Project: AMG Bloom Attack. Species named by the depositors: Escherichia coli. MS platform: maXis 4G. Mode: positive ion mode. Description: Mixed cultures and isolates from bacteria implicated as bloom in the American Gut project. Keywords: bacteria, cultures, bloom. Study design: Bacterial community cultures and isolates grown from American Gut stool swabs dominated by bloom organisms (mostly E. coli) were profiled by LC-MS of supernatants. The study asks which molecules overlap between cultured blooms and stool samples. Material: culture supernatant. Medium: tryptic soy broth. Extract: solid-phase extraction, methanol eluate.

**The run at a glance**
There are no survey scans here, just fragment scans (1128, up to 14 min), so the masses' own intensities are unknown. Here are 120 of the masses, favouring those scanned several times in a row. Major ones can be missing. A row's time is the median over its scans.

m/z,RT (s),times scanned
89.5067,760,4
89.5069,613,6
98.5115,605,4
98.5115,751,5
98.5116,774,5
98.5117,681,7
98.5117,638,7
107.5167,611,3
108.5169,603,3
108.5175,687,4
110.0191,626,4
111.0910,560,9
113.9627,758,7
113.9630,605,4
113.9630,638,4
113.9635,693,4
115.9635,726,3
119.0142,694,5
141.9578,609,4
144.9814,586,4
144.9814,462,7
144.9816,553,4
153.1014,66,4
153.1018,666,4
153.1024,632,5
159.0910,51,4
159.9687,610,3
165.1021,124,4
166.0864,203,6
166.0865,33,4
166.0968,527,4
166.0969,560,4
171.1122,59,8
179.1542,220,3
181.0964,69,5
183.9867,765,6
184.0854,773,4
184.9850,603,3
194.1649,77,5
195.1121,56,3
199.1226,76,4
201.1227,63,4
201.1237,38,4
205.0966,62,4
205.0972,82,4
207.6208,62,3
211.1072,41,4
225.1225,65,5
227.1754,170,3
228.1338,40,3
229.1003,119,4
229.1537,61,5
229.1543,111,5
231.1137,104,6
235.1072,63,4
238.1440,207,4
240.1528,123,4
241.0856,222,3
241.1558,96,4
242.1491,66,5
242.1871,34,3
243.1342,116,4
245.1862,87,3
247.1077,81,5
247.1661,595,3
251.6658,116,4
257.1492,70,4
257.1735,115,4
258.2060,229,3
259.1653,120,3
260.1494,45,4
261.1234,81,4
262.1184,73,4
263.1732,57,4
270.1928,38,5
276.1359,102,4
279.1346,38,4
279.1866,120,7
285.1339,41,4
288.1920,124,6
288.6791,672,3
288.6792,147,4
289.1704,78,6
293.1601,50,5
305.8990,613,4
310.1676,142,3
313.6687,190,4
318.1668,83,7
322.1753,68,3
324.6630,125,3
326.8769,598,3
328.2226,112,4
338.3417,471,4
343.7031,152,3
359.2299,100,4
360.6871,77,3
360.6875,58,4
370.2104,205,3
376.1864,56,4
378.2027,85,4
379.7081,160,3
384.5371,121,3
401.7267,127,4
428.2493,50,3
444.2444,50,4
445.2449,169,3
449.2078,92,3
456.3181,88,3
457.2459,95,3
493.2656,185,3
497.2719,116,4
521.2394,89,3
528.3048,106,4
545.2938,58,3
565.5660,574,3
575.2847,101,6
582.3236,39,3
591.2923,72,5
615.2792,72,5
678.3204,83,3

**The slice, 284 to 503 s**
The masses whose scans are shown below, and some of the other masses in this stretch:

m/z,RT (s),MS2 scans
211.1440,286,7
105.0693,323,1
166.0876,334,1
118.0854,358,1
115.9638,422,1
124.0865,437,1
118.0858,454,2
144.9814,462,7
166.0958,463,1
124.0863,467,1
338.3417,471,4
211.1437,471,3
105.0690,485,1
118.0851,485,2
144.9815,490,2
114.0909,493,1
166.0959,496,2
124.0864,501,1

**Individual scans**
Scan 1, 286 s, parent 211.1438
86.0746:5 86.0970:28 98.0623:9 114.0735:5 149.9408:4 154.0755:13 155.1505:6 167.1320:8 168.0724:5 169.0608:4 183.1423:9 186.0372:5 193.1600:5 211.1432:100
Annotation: Best ion formula, uncertain: C11H19N2O2+.

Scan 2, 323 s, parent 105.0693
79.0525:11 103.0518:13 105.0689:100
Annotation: Ion formula C8H9+; adduct and structure open. A better scan would help confirm this.

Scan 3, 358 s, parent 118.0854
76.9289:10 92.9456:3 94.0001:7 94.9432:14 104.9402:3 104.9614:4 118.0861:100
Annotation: Best ion formula, uncertain: C5H12NO2+.

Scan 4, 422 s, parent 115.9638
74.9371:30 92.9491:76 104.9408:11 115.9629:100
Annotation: Likely inorganic or metal-containing ion. A better scan would help confirm this.

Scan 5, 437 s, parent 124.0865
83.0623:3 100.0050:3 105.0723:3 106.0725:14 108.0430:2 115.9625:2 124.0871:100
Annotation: Ion formula C6H10N3+; adduct and structure open. A better scan would help confirm this.

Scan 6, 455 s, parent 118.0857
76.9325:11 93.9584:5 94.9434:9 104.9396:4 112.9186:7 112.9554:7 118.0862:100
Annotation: Best ion formula, uncertain: C5H12NO2+. A better scan would help confirm this.

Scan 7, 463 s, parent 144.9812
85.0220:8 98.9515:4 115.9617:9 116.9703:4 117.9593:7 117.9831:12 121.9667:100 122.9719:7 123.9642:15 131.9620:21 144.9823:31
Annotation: Likely inorganic or metal-containing ion.

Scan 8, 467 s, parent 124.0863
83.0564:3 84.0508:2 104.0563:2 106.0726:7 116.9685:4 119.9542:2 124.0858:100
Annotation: Ion formula C6H10N3+; adduct and structure open. A better scan would help confirm this.

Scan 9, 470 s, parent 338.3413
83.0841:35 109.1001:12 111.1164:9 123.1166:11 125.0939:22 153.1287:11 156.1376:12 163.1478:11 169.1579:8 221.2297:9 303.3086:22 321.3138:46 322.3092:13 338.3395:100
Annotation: A weak lead: FA 22:1 amide, C22H43NO, [M+H]+.

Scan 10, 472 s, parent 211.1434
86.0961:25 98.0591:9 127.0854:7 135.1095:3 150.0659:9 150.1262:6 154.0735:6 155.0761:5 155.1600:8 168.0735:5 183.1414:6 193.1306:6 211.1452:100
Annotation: Best ion formula, uncertain: C11H19N2O2+.

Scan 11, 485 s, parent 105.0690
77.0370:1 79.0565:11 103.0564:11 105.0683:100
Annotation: Ion formula C8H9+; adduct and structure open. A better scan would help confirm this.

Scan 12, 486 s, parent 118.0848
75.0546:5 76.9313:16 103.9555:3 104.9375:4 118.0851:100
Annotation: Likely inorganic or metal-containing ion. A better scan would help confirm this.

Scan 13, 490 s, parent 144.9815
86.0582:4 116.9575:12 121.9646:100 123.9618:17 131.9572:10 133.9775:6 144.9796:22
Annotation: Likely inorganic or metal-containing ion.

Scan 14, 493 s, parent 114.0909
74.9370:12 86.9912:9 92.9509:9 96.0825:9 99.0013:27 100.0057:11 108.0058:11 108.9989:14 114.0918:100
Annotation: Best ion formula, uncertain: C6H12NO+.

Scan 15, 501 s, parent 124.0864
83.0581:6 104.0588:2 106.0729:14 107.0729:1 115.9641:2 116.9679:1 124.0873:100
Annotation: Ion formula C6H10N3+; adduct and structure open. A better scan would help confirm this.

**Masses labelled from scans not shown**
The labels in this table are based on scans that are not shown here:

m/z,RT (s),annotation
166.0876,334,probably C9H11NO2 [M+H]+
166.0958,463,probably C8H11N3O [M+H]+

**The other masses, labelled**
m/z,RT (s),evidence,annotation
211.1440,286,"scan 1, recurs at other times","tentatively C11H19N2O2+ (perhaps background, or a peak's tail)"
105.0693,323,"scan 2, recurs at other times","probably C8H9+ (perhaps background, or a peak's tail)"
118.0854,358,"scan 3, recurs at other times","tentatively C5H12NO2+ (perhaps background, or a peak's tail)"
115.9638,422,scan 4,probably an inorganic or metal-containing ion
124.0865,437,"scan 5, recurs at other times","probably C6H10N3+ (perhaps background, or a peak's tail)"
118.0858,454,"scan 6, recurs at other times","tentatively C5H12NO2+ (perhaps background, or a peak's tail)"
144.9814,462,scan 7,probably an inorganic or metal-containing ion
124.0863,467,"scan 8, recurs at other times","probably C6H10N3+ (perhaps background, or a peak's tail)"
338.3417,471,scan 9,"tentatively FA 22:1 amide, C22H43NO [M+H]+, usually a lab contaminant"
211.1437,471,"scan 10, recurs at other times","tentatively C11H19N2O2+ (perhaps background, or a peak's tail)"
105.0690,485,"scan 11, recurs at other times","probably C8H9+ (perhaps background, or a peak's tail)"
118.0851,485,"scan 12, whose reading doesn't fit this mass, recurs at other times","no label (perhaps background, or a peak's tail)"
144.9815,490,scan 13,probably an inorganic or metal-containing ion
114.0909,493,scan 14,tentatively C6H12NO+
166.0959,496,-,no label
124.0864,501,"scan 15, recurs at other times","probably C6H10N3+ (perhaps background, or a peak's tail)"